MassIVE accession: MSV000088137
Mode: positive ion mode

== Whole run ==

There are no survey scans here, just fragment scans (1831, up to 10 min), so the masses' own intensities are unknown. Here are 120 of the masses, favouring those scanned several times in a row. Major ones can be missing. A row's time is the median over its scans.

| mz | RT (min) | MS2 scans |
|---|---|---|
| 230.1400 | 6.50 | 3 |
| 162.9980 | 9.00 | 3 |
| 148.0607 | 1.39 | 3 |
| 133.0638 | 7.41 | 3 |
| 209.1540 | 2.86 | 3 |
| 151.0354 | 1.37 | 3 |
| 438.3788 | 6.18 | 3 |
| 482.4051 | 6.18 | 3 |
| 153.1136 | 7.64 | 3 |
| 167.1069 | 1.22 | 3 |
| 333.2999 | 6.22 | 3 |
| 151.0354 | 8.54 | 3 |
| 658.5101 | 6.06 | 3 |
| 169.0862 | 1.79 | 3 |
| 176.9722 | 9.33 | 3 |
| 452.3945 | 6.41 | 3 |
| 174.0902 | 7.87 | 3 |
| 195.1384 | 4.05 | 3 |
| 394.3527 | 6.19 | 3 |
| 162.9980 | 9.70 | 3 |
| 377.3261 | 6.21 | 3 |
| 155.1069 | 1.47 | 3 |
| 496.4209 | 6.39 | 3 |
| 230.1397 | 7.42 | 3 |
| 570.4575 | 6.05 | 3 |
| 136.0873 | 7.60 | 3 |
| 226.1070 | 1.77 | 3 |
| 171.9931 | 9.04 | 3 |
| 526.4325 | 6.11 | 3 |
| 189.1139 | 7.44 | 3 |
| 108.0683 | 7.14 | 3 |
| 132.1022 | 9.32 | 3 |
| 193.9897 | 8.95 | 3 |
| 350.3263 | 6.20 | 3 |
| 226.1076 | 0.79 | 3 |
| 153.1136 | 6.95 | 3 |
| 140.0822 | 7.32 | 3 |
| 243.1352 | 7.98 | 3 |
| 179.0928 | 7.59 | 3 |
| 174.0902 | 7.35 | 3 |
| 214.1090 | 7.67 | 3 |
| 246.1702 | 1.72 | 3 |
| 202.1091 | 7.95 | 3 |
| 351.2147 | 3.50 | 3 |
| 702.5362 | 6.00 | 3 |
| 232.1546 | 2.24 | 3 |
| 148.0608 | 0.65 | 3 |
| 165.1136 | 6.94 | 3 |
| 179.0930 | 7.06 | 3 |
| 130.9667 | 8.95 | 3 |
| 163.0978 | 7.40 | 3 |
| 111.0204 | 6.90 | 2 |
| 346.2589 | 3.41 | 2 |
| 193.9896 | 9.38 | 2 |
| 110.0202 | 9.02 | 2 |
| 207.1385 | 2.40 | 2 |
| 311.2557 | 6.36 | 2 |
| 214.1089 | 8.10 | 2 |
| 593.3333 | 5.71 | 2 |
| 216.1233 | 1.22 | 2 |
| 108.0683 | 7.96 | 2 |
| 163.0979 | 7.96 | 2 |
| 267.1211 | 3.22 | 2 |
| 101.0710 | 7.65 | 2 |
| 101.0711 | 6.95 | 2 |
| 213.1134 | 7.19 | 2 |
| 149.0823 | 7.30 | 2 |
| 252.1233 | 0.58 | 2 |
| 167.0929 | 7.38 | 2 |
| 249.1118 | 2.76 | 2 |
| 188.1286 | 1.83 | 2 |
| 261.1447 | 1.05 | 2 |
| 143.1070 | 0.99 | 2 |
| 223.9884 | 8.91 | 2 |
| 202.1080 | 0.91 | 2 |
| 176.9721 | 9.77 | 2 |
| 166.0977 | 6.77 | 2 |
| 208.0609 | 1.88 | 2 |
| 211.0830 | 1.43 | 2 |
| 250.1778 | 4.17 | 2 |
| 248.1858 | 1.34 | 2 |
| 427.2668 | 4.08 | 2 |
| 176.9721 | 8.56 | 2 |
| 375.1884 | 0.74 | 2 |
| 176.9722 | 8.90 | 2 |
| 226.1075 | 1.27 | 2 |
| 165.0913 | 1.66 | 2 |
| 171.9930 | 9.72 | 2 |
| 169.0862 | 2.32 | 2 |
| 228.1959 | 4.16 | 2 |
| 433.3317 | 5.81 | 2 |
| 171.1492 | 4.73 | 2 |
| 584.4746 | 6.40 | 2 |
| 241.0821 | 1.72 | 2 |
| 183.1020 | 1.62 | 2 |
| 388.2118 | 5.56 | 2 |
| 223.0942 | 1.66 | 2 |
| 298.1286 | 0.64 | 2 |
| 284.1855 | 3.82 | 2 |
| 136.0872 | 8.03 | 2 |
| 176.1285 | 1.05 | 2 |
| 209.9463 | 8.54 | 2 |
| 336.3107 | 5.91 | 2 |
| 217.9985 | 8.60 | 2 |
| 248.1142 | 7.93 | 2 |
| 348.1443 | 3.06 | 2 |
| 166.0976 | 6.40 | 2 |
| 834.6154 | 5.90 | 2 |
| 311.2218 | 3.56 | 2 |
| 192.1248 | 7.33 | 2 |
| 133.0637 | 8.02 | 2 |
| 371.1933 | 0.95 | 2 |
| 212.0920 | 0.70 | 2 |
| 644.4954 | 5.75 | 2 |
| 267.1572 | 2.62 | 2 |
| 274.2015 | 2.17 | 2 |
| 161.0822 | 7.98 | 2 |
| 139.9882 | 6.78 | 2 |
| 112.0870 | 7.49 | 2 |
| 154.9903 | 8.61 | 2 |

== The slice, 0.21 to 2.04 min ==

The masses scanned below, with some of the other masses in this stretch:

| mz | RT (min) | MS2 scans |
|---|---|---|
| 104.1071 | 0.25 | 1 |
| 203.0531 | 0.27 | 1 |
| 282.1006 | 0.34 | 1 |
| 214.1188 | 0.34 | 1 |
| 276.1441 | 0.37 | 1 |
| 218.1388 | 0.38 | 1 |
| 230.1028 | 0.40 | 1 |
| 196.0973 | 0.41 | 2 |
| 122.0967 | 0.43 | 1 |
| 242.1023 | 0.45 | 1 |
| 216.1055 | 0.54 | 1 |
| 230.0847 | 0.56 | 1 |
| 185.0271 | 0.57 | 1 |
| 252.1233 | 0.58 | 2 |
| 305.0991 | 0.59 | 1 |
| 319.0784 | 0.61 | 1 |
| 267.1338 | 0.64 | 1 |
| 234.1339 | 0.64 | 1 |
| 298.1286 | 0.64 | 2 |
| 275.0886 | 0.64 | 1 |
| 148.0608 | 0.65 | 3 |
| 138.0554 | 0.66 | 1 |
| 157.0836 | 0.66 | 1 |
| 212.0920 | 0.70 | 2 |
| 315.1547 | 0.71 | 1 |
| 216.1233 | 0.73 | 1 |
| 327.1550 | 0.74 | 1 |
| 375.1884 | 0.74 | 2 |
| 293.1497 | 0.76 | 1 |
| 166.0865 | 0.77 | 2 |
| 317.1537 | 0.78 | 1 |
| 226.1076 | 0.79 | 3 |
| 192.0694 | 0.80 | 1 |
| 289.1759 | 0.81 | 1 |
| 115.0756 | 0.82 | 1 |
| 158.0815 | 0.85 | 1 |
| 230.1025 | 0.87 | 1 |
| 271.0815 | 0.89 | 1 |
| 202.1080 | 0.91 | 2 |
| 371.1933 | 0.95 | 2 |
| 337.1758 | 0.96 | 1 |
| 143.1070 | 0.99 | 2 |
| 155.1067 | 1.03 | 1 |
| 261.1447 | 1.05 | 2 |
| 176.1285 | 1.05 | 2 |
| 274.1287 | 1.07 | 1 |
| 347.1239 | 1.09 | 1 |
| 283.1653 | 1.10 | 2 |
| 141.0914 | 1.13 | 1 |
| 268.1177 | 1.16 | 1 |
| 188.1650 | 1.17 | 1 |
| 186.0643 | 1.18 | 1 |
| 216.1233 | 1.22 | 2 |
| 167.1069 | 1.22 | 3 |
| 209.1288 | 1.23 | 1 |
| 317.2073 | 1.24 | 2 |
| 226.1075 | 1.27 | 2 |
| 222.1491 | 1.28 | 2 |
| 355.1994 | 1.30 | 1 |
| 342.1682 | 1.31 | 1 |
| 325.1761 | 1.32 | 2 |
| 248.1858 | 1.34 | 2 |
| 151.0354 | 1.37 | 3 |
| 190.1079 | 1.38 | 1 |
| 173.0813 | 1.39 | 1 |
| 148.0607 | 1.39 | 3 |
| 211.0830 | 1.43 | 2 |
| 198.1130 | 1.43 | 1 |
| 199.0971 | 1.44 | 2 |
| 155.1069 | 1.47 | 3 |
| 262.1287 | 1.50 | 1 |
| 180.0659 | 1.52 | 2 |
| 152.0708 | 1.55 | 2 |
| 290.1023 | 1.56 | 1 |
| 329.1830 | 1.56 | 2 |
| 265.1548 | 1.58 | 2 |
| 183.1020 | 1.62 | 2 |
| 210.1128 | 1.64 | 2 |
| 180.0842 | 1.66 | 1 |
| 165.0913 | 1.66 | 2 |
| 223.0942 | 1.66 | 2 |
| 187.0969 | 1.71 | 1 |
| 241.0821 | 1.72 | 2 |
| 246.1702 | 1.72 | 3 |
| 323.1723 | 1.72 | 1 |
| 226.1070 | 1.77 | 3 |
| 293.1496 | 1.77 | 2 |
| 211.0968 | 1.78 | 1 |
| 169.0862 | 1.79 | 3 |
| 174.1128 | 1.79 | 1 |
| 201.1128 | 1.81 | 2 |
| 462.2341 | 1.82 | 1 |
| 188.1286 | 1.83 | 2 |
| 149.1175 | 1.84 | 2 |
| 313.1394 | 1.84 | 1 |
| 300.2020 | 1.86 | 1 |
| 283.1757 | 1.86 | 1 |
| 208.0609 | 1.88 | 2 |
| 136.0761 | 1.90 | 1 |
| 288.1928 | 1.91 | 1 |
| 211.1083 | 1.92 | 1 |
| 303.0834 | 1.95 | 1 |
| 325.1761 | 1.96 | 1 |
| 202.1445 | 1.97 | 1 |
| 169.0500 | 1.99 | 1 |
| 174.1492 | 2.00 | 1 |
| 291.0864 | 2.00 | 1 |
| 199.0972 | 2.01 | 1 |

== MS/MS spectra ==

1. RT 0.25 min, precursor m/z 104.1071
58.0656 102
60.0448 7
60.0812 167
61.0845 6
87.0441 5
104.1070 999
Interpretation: C5H14NO, seen as [M]+; assigned to Choline, C[N+](C)(C)CCO. Estimated probability 0.93. Class: Organonitrogen compounds.
Structure candidates for C5H14NO [M]+, most likely first:
0.93 Choline, C[N+](C)(C)CCO
0.07 none of these
Annotated peaks:
58.0656 = C3H8N+ dimethyliminium
60.0448 = C2H6NO+ (loss of C3H8)
60.0812 = C3H10N+ protonated trimethylamine
104.1070 = precursor

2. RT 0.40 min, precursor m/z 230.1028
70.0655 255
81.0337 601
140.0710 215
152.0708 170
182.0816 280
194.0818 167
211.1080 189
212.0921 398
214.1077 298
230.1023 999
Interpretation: The ion is C10H16NO5+. Estimated probability 0.99.
Annotated peaks:
70.0655 = C4H8N+ (loss of C6H8O5)
81.0337 = C5H5O+ (loss of C5H11NO4)
140.0710 = C7H10NO2+ (loss of C3H6O3)
152.0708 = C8H10NO2+ (loss of C2H6O3)
182.0816 = C9H12NO3+ (loss of CH4O2)
194.0818 = C10H12NO3+ (loss of 2 H2O)
212.0921 = C10H14NO4+ (loss of H2O)
230.1023 = precursor

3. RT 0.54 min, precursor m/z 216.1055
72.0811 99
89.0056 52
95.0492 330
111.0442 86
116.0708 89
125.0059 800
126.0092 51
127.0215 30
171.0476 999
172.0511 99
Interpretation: The ion is C10H18NO2S+. Estimated probability 0.98.
Annotated peaks:
72.0811 = C4H10N+ (loss of C6H8O2S)
89.0056 = C3H5OS+ (loss of C7H13NO)
95.0492 = C6H7O+ (loss of C4H11NOS)
111.0442 = C6H7O2+ (loss of C4H11NS)
116.0708 = C5H10NO2+ (loss of C5H8S)
171.0476 = C8H11O2S+ (loss of C2H7N)

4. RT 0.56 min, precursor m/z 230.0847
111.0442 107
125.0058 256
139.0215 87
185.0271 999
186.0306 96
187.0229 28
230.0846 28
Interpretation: Ion formula probably C10H16NO3S+. Estimated probability 0.55.
Annotated peaks:
111.0442 = C6H7O2+ (loss of C4H9NOS)
125.0058 = C6H5OS+ (loss of C4H11NO2)
139.0215 = C7H7OS+ (loss of C3H9NO2)
185.0271 = C8H9O3S+ (loss of C2H7N)
230.0846 = precursor

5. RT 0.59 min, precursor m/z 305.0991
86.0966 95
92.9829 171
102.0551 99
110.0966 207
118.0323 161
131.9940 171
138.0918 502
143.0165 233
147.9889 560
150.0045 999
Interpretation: Ion formula probably C12H21N2O3S2+. Estimated probability 0.59.
Annotated peaks:
86.0966 = C5H12N+
92.9829 = C2H5S2+
102.0551 = C4H8NO2+
110.0966 = C7H12N+ (loss of C5H9NO3S2)
118.0323 = C4H8NOS+ (loss of C8H13NO2S)
131.9940 = C4H6NS2+ (loss of C8H15NO3)
138.0918 = C8H12NO+ (loss of C4H9NO2S2)
143.0165 = C6H7O2S+ (loss of C6H14N2OS)
147.9889 = C4H6NOS2+ (loss of C8H15NO2)
150.0045 = C4H8NOS2+ (loss of C8H13NO2)

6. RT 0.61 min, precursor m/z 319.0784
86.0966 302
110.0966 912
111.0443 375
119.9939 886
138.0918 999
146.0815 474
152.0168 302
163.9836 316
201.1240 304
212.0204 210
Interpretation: Ion formula probably C12H19N2O4S2+. Estimated probability 0.63.
Annotated peaks:
86.0966 = C5H12N+
110.0966 = C7H12N+
111.0443 = C6H7O2+
119.9939 = C3H6NS2+ (loss of C9H13NO4)
138.0918 = C8H12NO+ (loss of C4H7NO3S2)
146.0815 = C6H12NO3+ (loss of C6H7NOS2)
152.0168 = C7H6NOS+ (loss of C5H13NO3S)
163.9836 = C4H6NO2S2+ (loss of C8H13NO2)
201.1240 = C9H17N2O3+ (loss of C3H2OS2)
212.0204 = C9H10NOS2+ (loss of C3H9NO3)

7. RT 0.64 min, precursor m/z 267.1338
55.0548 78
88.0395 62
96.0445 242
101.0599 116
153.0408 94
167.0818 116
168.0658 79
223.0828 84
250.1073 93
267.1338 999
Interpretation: The ion is C13H19N2O4+. Estimated probability 0.93.
Annotated peaks:
55.0548 = C4H7+
88.0395 = C3H6NO2+ (loss of C10H13NO2)
96.0445 = C5H6NO+ (loss of C8H13NO3)
101.0599 = C5H9O2+ (loss of C8H10N2O2)
167.0818 = C8H11N2O2+ (loss of C5H8O2)
168.0658 = C8H10NO3+ (loss of C5H9NO)
250.1073 = C13H16NO4+ (loss of NH3)
267.1338 = precursor

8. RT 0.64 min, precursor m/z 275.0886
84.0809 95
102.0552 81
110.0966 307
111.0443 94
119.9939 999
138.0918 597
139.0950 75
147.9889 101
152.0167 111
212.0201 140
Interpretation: Candidate ion formulas, none certain: C11H19N2O2S2+ 0.51. If right, neutral C11H18N2O2S2, [M+H]+. If C11H19N2O2S2+: fragments: 212.0201 C9H10NOS2+, 152.0167 C7H6NOS+, 147.9889 C4H6NOS2+, 138.0918 C8H12NO+, 119.9939 C3H6NS2+, 111.0443 C6H7O2+, 110.0966 C7H12N+, 102.0552 C4H8NO2+, 84.0809 C5H10N+. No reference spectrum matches.

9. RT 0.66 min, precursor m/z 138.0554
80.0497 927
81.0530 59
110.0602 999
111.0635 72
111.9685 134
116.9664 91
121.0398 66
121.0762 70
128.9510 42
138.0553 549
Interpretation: The ion is C7H8NO2+. Estimated probability 0.96.
Annotated peaks:
80.0497 = C5H6N+ (loss of C2H2O2)
110.0602 = C6H8NO+ (loss of CO)
138.0553 = precursor

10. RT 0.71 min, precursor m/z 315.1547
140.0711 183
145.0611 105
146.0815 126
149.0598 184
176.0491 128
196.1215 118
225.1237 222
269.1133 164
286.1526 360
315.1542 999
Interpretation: Ion formula probably C14H23N2O6+. Estimated probability 0.64.
Annotated peaks:
140.0711 = C7H10NO2+ (loss of C7H13NO4)
145.0611 = C5H9N2O3+ (loss of C9H14O3)
146.0815 = C6H12NO3+ (loss of C8H11NO3)
149.0598 = C9H9O2+ (loss of C5H14N2O4)
196.1215 = C10H16N2O2+•
225.1237 = C11H17N2O3+ (loss of C3H6O3)
269.1133 = C12H17N2O5+ (loss of C2H6O)
286.1526 = C13H22N2O5+•
315.1542 = precursor

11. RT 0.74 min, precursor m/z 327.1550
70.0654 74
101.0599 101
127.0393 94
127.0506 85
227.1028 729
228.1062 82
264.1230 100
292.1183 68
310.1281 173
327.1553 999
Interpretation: Ion formula probably C15H23N2O6+. Estimated probability 0.78.
Annotated peaks:
70.0654 = C4H8N+
101.0599 = C5H9O2+
127.0393 = C6H7O3+
127.0506 = C5H7N2O2+
227.1028 = C10H15N2O4+ (loss of C5H8O2)
264.1230 = C14H18NO4+ (loss of CH5NO2)
292.1183 = C15H18NO5+ (loss of H2O + NH3)
310.1281 = C15H20NO6+ (loss of NH3)
327.1553 = precursor

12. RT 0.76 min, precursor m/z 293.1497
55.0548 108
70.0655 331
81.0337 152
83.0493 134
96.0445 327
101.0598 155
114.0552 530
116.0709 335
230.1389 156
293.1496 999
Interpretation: Ion formula probably C15H21N2O4+. Estimated probability 0.63.
Annotated peaks:
55.0548 = C4H7+
70.0655 = C4H8N+
81.0337 = C5H5O+
83.0493 = C5H7O+
96.0445 = C5H6NO+ (loss of C10H15NO3)
101.0598 = C5H9O2+ (loss of C10H12N2O2)
114.0552 = C5H8NO2+ (loss of C10H13NO2)
116.0709 = C5H10NO2+ (loss of C10H11NO2)
293.1496 = precursor

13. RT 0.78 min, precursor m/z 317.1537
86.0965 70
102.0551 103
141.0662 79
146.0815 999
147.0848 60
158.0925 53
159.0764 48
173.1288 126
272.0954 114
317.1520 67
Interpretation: Losses from the precursor: C2H7N to 272.0954. Candidate ion formulas, none certain: C14H25N2O4S+ 0.69. If right, neutral C14H24N2O4S, [M+H]+. If C14H25N2O4S+: fragment formulas: 272.0954 C12H18NO4S+, 173.1288 C8H17N2O2+, 159.0764 C6H11N2O3+, 146.0815 C6H12NO3+, 141.0662 C6H9N2O2+, 102.0551 C4H8NO2+, 86.0965 C5H12N+. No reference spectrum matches.

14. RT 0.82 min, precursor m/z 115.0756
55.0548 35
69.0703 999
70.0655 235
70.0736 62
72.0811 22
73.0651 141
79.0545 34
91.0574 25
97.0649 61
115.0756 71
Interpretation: Losses from the precursor: C2H2O to 73.0651, CH2O2 to 69.0703. Fragments with one fitting formula: 97.0649 C6H9O+, 73.0651 C4H9O+, 70.0655 C4H8N+, 69.0703 C5H9+. Possible markers: 70.0655 (proline immonium). No formula scored well. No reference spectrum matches.

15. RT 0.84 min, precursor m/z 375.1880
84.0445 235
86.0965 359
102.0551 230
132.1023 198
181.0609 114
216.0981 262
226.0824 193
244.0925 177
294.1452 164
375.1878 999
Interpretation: C15H27N4O7+; most likely C15H26N4O7 as [M+H]+. No structure assigned. Estimated probability 0.97.
Structure candidates for C15H26N4O7 [M+H]+, most likely first:
0.09 Asn-Glu-Ile, CCC(C)C(NC(=O)C(CCC(=O)O)NC(=O)C(N)CC(N)=O)C(=O)O
0.06 Asn-Glu-Leu, CC(C)CC(NC(=O)C(CCC(=O)O)NC(=O)C(N)CC(N)=O)C(=O)O
0.85 none of these
Annotated peaks:
84.0445 = C4H6NO+
86.0965 = C5H12N+
102.0551 = C4H8NO2+
132.1023 = C6H14NO2+
181.0609 = C8H9N2O3+ (loss of C7H18N2O4)
216.0981 = C8H14N3O4+ (loss of C7H13NO3)
226.0824 = C9H12N3O4+ (loss of C6H15NO3)
244.0925 = C9H14N3O5+ (loss of C6H13NO2)
294.1452 = C14H20N3O4+
375.1878 = precursor

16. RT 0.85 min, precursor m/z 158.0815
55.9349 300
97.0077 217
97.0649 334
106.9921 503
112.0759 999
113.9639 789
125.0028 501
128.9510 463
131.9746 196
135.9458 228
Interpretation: C7H12NO3+; most likely C7H11NO3 as [M+H]+. No structure assigned. Some main peaks are unassigned, so the spectrum may be mixed.

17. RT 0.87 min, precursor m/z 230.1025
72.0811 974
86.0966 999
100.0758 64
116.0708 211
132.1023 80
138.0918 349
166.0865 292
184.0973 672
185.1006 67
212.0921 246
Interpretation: The ion is C10H16NO5+. Estimated probability 1.00. Class: Carboxylic acids and derivatives.
Annotated peaks:
72.0811 = C4H10N+ (loss of C6H6O5)
86.0966 = C5H12N+ (loss of C5H4O5)
100.0758 = C5H10NO+ (loss of C5H6O4)
116.0708 = C5H10NO2+ (loss of C5H6O3)
132.1023 = C6H14NO2+ (loss of C4H2O3)
138.0918 = C8H12NO+ (loss of C2H4O4)
166.0865 = C9H12NO2+ (loss of CH2O2 + H2O)
184.0973 = C9H14NO3+ (loss of CH2O2)
212.0921 = C10H14NO4+ (loss of H2O)

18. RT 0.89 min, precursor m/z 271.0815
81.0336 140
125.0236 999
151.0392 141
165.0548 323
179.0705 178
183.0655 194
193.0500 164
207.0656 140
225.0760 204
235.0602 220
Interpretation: C12H15O7+; most likely C12H14O7 as [M+H]+. No structure assigned. Estimated probability 0.84.
Structure candidates for C12H14O7 [M+H]+, most likely first:
0.10 COc1cc(C2(C)OC2C(O)CC(=O)O)oc(=O)c1 (in silico)
0.90 none of these
Annotated peaks:
81.0336 = C5H5O+ (loss of C7H10O6)
125.0236 = C6H5O3+ (loss of C6H10O4)
151.0392 = C8H7O3+ (loss of C4H8O4)
165.0548 = C9H9O3+ (loss of C3H6O4)
179.0705 = C10H11O3+ (loss of C2H4O4)
183.0655 = C9H11O4+ (loss of C3H4O3)
193.0500 = C10H9O4+ (loss of C2H6O3)
207.0656 = C11H11O4+ (loss of CH2O2 + H2O)
225.0760 = C11H13O5+ (loss of CH2O2)
235.0602 = C12H11O5+ (loss of 2 H2O)

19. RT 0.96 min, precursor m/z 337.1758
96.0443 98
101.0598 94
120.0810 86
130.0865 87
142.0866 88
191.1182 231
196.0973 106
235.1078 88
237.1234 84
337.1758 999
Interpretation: Ion formula probably C17H25N2O5+. This ion alone may not settle the call. Estimated probability 0.54.
Annotated peaks:
96.0443 = C5H6NO+
101.0598 = C5H9O2+
120.0810 = C8H10N+
130.0865 = C6H12NO2+
142.0866 = C7H12NO2+ (loss of C10H13NO3)
191.1182 = C11H15N2O+ (loss of C6H10O4)
196.0973 = C10H14NO3+ (loss of C7H11NO2)
235.1078 = C12H15N2O3+ (loss of C5H10O2)
237.1234 = C12H17N2O3+ (loss of C5H8O2)
337.1758 = precursor

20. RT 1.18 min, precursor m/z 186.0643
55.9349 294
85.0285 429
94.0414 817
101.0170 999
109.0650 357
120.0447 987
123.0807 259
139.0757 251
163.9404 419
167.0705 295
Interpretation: Fragments with one fitting formula: 123.0807 C8H11O+, 109.0650 C7H9O+. No formula scored well. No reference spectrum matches.

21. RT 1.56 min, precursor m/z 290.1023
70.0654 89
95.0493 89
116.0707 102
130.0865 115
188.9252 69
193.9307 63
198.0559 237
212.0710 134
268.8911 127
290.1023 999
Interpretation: Fragments with one fitting formula: 116.0707 C5H10NO2+, 95.0493 C6H7O+, 70.0654 C4H8N+. Possible markers: 70.0654 (proline immonium). No formula scored well. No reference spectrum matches.

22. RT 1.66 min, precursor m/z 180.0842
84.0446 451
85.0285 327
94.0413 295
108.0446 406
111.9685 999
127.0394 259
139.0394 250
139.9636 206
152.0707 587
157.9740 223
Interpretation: No formula scored well. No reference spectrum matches.

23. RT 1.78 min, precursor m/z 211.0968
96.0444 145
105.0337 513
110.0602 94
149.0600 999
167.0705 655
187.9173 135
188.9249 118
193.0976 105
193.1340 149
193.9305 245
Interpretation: C11H15O4+; most likely C11H14O4 as [M+H]+. No structure assigned. Estimated probability 0.90.
Structure candidates for C11H14O4 [M+H]+, most likely first:
0.15 2-(2-Hydroxyethoxy)ethyl benzoate, O=C(OCCOCCO)c1ccccc1
0.85 none of these
Annotated peaks:
105.0337 = C7H5O+ (loss of C4H10O3)
149.0600 = C9H9O2+ (loss of C2H6O2)
167.0705 = C9H11O3+ (loss of C2H4O)

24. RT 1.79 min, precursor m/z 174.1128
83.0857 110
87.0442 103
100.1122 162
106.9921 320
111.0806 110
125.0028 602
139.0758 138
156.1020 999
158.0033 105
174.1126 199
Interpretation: The ion is C8H16NO3+. Estimated probability 0.93.
Annotated peaks:
83.0857 = C6H11+ (loss of C2H5NO3)
87.0442 = C4H7O2+ (loss of C4H9NO)
100.1122 = C6H14N+ (loss of C2H2O3)
111.0806 = C7H11O+ (loss of CH5NO2)
139.0758 = C8H11O2+ (loss of H2O + NH3)
156.1020 = C8H14NO2+ (loss of H2O)
174.1126 = precursor

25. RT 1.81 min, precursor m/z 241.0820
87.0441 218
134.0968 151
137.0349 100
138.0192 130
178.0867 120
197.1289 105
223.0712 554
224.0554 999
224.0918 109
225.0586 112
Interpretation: C10H13N2O5+; most likely C10H12N2O5 as [M+H]+. No structure assigned. A better scan would help confirm this. Estimated probability 0.81.
Annotated peaks:
87.0441 = C4H7O2+ (loss of C6H6N2O3)
134.0968 = C9H12N+ (loss of CHNO5)
137.0349 = C6H5N2O2+ (loss of C4H8O3)
138.0192 = C6H4NO3+ (loss of C4H9NO2)
223.0712 = C10H11N2O4+ (loss of H2O)
224.0554 = C10H10NO5+ (loss of NH3)

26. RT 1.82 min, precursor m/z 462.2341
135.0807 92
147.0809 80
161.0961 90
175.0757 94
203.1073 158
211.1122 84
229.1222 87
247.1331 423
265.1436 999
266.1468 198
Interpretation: C21H36NO10+; most likely C21H32O10 as [M+NH4]+. No structure assigned. Estimated probability 0.95. Class: Prenol lipids.
Structure candidates for C21H32O10 [M+NH4]+, most likely first:
0.43 dihydrophaseic acid 4-O-glucoside, CC(C=CC1(O)C2(C)COC1(C)CC(OC1OC(CO)C(O)C(O)C1O)C2)=CC(=O)O
0.11 CC1C2(OC3OC(CO)C(O)C(O)C3O)CC34CC(=O)OC3(CC(O)C4C)C1(C)CO2
0.46 none of these
Annotated peaks:
135.0807 = C9H11O+
147.0809 = C10H11O+
161.0961 = C11H13O+
175.0757 = C11H11O2+
203.1073 = C13H15O2+
211.1122 = C15H15O+
229.1222 = C15H17O2+
247.1331 = C15H19O3+
265.1436 = C15H21O4+ (loss of C6H15NO6)

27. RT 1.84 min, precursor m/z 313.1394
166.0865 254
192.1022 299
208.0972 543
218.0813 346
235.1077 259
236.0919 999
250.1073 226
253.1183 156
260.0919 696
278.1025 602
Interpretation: C14H21N2O6+; most likely C14H20N2O6 as [M+H]+. No structure assigned. Estimated probability 0.84.
Annotated peaks:
166.0865 = C9H12NO2+ (loss of C5H9NO4)
192.1022 = C11H14NO2+ (loss of C3H7NO4)
208.0972 = C11H14NO3+ (loss of C3H7NO3)
218.0813 = C12H12NO3+
235.1077 = C12H15N2O3+ (loss of C2H6O3)
236.0919 = C12H14NO4+ (loss of C2H7NO2)
250.1073 = C13H16NO4+ (loss of CH5NO2)
253.1183 = C12H17N2O4+ (loss of C2H4O2)
260.0919 = C14H14NO4+ (loss of 2 H2O + NH3)
278.1025 = C14H16NO5+ (loss of H2O + NH3)

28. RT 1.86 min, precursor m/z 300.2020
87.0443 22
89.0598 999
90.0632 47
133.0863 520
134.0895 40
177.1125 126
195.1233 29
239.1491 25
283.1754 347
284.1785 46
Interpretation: C12H26O7, seen as [M+NH4]+; assigned to Hexaethylene glycol, OCCOCCOCCOCCOCCOCCO. Estimated probability 0.94. Class: Organooxygen compounds.
Structure candidates for C12H26O7 [M+NH4]+, most likely first:
0.94 Hexaethylene glycol, OCCOCCOCCOCCOCCOCCO
0.06 none of these
Annotated peaks:
89.0598 = C4H9O2+ (*CCOCCO)
133.0863 = C6H13O3+ (*CCOCCOCCO)
283.1754 = C12H27O7+ (loss of NH3)

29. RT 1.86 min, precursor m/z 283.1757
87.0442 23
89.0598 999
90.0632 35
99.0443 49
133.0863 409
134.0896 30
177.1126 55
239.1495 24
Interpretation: Comes out with scan 28, and the two masses fit one molecule, C12H26O7, as [M+NH4]+ there and [M+H]+ here. Hexaethylene glycol, C12H26O7, [M+H]+, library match (level 2). SMILES OCCOCCOCCOCCOCCOCCO. Belongs to Organic oxygen compounds > Organooxygen compounds.
Annotated peaks:
87.0442 = C4H7O2+
89.0598 = C4H9O2+ (*CCOCCO)
133.0863 = C6H13O3+ (*CCOCCOCCO)
177.1126 = C8H17O4+ (*CCOCCOCCOCCO)
239.1495 = C10H23O6+ (loss of C2H4O)

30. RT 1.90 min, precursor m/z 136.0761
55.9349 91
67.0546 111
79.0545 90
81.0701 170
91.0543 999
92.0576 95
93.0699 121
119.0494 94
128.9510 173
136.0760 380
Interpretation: The ion is C8H10NO+. Estimated probability 1.00.
Annotated peaks:
67.0546 = C5H7+ (loss of C3H3NO)
79.0545 = C6H7+ (loss of C2H3NO)
81.0701 = C6H9+ (loss of C2HNO)
91.0543 = C7H7+ (loss of CH3NO)
93.0699 = C7H9+ (loss of HNCO)
119.0494 = C8H7O+ (loss of NH3)
136.0760 = precursor

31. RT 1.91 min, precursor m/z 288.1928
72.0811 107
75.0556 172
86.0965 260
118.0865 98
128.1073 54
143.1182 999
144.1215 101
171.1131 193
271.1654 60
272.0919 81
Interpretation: C13H26N3O4+; most likely C13H25N3O4 as [M+H]+. No structure assigned. Estimated probability 0.93.
Structure candidates for C13H25N3O4 [M+H]+, most likely first:
0.23 Gly-Ile-Val, CCC(C)C(NC(=O)CN)C(=O)NC(C(=O)O)C(C)C
0.07 Gly-Leu-Val, CC(C)CC(NC(=O)CN)C(=O)NC(C(=O)O)C(C)C
0.70 none of these
Annotated peaks:
72.0811 = C4H10N+
75.0556 = C2H7N2O+
86.0965 = C5H12N+
118.0865 = C5H12NO2+ (loss of C8H14N2O2)
128.1073 = C7H14NO+ (loss of C6H12N2O3)
143.1182 = C7H15N2O+ (loss of C6H11NO3)
171.1131 = C8H15N2O2+ (loss of C5H11NO2)
271.1654 = C13H23N2O4+ (loss of NH3)

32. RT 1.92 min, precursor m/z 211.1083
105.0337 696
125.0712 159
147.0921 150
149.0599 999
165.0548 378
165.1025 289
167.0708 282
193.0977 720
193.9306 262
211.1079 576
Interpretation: The ion is C10H15N2O3+. Estimated probability 0.92.
Annotated peaks:
105.0337 = C7H5O+ (loss of C3H10N2O2)
125.0712 = C6H9N2O+ (loss of C4H6O2)
147.0921 = C9H11N2+ (loss of CH2O2 + H2O)
149.0599 = C9H9O2+ (loss of CH6N2O)
165.0548 = C9H9O3+ (loss of CH6N2)
165.1025 = C9H13N2O+ (loss of CH2O2)
167.0708 = C9H11O3+ (loss of CH4N2)
193.0977 = C10H13N2O2+ (loss of H2O)
211.1079 = precursor

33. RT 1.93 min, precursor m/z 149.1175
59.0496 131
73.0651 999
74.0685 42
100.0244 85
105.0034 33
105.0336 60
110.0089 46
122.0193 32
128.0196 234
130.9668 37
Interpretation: C7H17O3+; most likely C7H16O3 as [M+H]+. No structure assigned. Estimated probability 0.98. Class: Organooxygen compounds.
Annotated peaks:
59.0496 = C3H7O+ (loss of C4H10O2)
73.0651 = C4H9O+ (loss of C3H8O2)

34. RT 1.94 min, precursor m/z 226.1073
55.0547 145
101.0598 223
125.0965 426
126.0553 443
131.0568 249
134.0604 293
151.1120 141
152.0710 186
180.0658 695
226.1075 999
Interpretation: C11H16NO4+; most likely C11H15NO4 as [M+H]+. No structure assigned. Estimated probability 0.79.
Annotated peaks:
55.0547 = C4H7+ (loss of C7H9NO4)
101.0598 = C5H9O2+ (loss of C6H7NO2)
125.0965 = C8H13O+ (loss of C3H3NO3)
126.0553 = C6H8NO2+ (loss of C5H8O2)
134.0604 = C8H8NO+ (loss of C3H8O3)
151.1120 = C10H15O+ (loss of CHNO3)
152.0710 = C8H10NO2+ (loss of C3H6O2)
180.0658 = C9H10NO3+ (loss of C2H6O)
226.1075 = precursor

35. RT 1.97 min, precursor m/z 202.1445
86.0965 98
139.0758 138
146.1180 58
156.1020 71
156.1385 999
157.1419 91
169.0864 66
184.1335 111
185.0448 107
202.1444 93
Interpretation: C10H20NO3+; most likely C10H19NO3 as [M+H]+. No structure assigned. Estimated probability 0.84.
Annotated peaks:
86.0965 = C5H12N+ (loss of C5H8O3)
139.0758 = C8H11O2+
146.1180 = C7H16NO2+ (loss of C3H4O)
156.1020 = C8H14NO2+ (loss of C2H6O)
156.1385 = C9H18NO+ (loss of CH2O2)
184.1335 = C10H18NO2+ (loss of H2O)
202.1444 = precursor

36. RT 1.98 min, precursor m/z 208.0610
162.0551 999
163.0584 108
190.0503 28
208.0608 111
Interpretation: C10H10NO4+; most likely C10H9NO4 as [M+H]+. No structure assigned. Estimated probability 0.97.
Annotated peaks:
162.0551 = C9H8NO2+ (loss of CH2O2)
208.0608 = precursor

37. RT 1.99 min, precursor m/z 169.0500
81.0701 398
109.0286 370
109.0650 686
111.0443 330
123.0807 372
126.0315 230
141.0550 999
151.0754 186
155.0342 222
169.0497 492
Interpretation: Ion formula probably C8H9O4+. Estimated probability 0.84.
Annotated peaks:
81.0701 = C6H9+ (loss of C2O4)
109.0286 = C6H5O2+ (loss of C2H4O2)
111.0443 = C6H7O2+ (loss of C2H2O2)
126.0315 = C6H6O3+•
141.0550 = C7H9O3+ (loss of CO)
155.0342 = C7H7O4+ (loss of CH2)
169.0497 = precursor

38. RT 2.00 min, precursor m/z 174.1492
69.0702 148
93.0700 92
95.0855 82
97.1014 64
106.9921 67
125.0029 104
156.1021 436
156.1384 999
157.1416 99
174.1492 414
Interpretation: The ion is C9H20NO2+. Estimated probability 1.00.
Structure candidates for C9H19NO2 [M+H]+, most likely first:
0.20 9-aminononanoic acid, NCCCCCCCCC(=O)O
0.80 none of these
Annotated peaks:
69.0702 = C5H9+ (loss of C4H11NO2)
93.0700 = C7H9+
95.0855 = C7H11+
97.1014 = C7H13+ (loss of C2H7NO2)
156.1384 = C9H18NO+ (loss of H2O)
174.1492 = precursor

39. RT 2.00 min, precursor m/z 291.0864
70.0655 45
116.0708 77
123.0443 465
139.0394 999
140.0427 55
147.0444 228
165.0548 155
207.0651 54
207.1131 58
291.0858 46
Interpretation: [M+H]+ of epicatechin (C15H14O6); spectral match. Oc1cc(O)c2c(c1)OC(c1ccc(O)c(O)c1)C(O)C2 Ambiguous: 3`,4,4`,5,7-Pentahydroxyflavan (Oc1cc(O)c2c(c1)OC(c1ccc(O)c(O)c1)CC2O) fits too. Class: Phenylpropanoids and polyketides / Flavonoids.
Annotated peaks:
123.0443 = C7H7O2+ (loss of C8H8O4)
139.0394 = C7H7O3+ (loss of C8H8O3)
147.0444 = C9H7O2+ (loss of C6H8O4)
165.0548 = C9H9O3+ (loss of C6H6O3)
207.0651 = C11H11O4+ (loss of C4H4O2)
291.0858 = precursor

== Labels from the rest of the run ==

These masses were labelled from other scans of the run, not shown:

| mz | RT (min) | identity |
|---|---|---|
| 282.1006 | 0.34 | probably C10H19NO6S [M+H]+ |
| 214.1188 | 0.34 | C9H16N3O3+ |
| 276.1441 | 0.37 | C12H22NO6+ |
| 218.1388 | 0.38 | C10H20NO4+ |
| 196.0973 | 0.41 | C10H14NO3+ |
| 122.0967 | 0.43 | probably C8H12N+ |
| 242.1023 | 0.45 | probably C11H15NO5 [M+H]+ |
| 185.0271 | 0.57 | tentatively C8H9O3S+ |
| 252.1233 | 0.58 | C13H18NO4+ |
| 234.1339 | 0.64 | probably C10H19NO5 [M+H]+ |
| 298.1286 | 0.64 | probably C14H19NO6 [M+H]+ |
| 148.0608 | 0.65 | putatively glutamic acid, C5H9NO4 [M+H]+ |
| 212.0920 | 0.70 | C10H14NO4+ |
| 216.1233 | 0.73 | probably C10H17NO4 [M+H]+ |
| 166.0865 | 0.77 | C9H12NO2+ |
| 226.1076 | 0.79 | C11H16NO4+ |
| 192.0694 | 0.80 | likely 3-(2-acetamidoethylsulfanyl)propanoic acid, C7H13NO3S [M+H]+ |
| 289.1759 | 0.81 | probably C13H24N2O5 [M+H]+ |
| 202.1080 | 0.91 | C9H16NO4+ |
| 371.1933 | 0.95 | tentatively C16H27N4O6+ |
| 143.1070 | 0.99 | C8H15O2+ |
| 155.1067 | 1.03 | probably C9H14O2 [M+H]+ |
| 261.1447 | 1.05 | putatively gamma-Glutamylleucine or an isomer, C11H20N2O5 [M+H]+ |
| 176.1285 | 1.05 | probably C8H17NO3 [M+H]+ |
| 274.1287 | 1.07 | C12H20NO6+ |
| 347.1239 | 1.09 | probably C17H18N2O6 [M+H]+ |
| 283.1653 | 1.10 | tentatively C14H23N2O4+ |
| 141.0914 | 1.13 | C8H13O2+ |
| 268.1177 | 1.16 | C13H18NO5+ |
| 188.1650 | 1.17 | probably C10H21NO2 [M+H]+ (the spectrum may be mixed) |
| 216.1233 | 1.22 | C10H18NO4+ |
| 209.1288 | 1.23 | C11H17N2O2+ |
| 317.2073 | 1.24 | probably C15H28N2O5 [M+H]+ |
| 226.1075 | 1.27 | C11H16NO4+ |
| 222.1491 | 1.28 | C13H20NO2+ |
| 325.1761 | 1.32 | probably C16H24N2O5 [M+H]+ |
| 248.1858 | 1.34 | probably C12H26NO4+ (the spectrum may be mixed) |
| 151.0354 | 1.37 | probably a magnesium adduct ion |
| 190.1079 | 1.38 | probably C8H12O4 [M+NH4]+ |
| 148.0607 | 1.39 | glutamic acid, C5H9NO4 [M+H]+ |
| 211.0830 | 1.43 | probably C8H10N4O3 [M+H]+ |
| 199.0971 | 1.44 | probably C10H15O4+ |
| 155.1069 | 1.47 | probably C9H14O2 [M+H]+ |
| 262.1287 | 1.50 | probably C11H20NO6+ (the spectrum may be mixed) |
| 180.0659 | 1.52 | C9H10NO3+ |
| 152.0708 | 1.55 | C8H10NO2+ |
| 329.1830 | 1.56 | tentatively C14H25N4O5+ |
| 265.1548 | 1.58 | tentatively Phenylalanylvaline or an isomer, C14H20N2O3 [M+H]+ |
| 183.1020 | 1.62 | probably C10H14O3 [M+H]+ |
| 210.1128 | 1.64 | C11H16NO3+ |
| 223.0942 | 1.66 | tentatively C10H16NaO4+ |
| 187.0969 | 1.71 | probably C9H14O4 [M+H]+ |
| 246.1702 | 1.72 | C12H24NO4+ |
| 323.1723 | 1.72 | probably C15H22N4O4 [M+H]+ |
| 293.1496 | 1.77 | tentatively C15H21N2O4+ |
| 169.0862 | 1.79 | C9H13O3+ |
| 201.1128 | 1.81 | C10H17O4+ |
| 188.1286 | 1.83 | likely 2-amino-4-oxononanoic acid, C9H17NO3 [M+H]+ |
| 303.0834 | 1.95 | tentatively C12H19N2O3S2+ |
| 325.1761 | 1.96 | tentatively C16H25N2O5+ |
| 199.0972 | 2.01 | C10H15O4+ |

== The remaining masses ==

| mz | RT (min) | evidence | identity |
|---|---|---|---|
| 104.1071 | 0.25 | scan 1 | Choline, C5H14NO [M]+ |
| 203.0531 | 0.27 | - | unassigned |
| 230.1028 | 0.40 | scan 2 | C10H16NO5+ |
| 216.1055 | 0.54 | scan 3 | C10H18NO2S+ |
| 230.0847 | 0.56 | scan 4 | tentatively C10H16NO3S+ |
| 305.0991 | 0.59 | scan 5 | tentatively C12H21N2O3S2+ |
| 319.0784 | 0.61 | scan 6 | tentatively C12H19N2O4S2+ |
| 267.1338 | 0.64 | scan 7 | C13H19N2O4+ |
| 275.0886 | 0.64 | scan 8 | unassigned |
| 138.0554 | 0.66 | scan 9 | C7H8NO2+ |
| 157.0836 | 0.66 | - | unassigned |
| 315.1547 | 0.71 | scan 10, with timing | probably [M+NH4]+ of the molecule that gives 298.1286 (C14H19NO6) |
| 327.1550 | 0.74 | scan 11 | tentatively C15H23N2O6+ |
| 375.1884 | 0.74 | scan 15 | probably C15H26N4O7 [M+H]+ |
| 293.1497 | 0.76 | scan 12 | tentatively C15H21N2O4+ |
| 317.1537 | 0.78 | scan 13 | unassigned |
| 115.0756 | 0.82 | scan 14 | unassigned |
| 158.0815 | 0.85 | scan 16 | probably C7H11NO3 [M+H]+ (the spectrum may be mixed) |
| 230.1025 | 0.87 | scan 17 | C10H16NO5+ |
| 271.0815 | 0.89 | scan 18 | probably C12H14O7 [M+H]+ |
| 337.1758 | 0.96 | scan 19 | tentatively C17H25N2O5+ |
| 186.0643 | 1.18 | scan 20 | unassigned |
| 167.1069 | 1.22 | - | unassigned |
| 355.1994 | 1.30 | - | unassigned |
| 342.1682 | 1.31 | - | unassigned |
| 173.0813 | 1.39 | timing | probably [M+H]+ of the molecule that gives 190.1079 (C8H12O4) |
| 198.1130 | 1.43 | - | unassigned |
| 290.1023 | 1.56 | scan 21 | unassigned |
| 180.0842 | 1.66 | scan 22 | unassigned |
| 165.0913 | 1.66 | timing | probably [M+H-H2O]+ of the molecule that gives 183.1020 (C10H14O3) |
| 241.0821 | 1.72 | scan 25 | probably C10H12N2O5 [M+H]+ |
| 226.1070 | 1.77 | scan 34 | probably C11H15NO4 [M+H]+ |
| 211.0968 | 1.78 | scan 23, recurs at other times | probably C11H14O4 [M+H]+ (perhaps background, or a peak's tail) |
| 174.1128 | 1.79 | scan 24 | C8H16NO3+ |
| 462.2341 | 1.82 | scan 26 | probably C21H32O10 [M+NH4]+ |
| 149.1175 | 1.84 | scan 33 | probably C7H16O3 [M+H]+ |
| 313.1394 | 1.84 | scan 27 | probably C14H20N2O6 [M+H]+ |
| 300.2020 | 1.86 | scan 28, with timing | probably [M+NH4]+ of the molecule that gives 283.1757 (putatively Hexaethylene glycol), usually a lab contaminant |
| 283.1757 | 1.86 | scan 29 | putatively Hexaethylene glycol, C12H26O7 [M+H]+, usually a lab contaminant |
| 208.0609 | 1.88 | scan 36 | probably C10H9NO4 [M+H]+ |
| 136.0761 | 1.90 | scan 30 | C8H10NO+ |
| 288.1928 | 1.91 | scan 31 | probably C13H25N3O4 [M+H]+ |
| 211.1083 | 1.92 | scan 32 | C10H15N2O3+ |
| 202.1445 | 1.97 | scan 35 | probably C10H19NO3 [M+H]+ |
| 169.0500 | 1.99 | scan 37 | tentatively C8H9O4+ |
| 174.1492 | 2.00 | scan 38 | C9H20NO2+ |
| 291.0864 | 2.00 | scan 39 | putatively epicatechin or an isomer, C15H14O6 [M+H]+ |

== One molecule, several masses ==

- At 0.64 min, 2 masses probably come from one molecule, C14H19NO6: 298.1286 [M+H]+ and 315.1547 [M+NH4]+.
- At 1.38 min, 2 masses probably come from one molecule, C8H12O4: 190.1079 [M+NH4]+ and 173.0813 [M+H]+.
- At 1.62 min, 2 masses probably come from one molecule, C10H14O3: 183.1020 [M+H]+ and 165.0913 [M+H-H2O]+.
- At 1.86 min, 2 masses probably come from one molecule, putatively Hexaethylene glycol (C12H26O7), usually a lab contaminant: 283.1757 [M+H]+ and 300.2020 [M+NH4]+.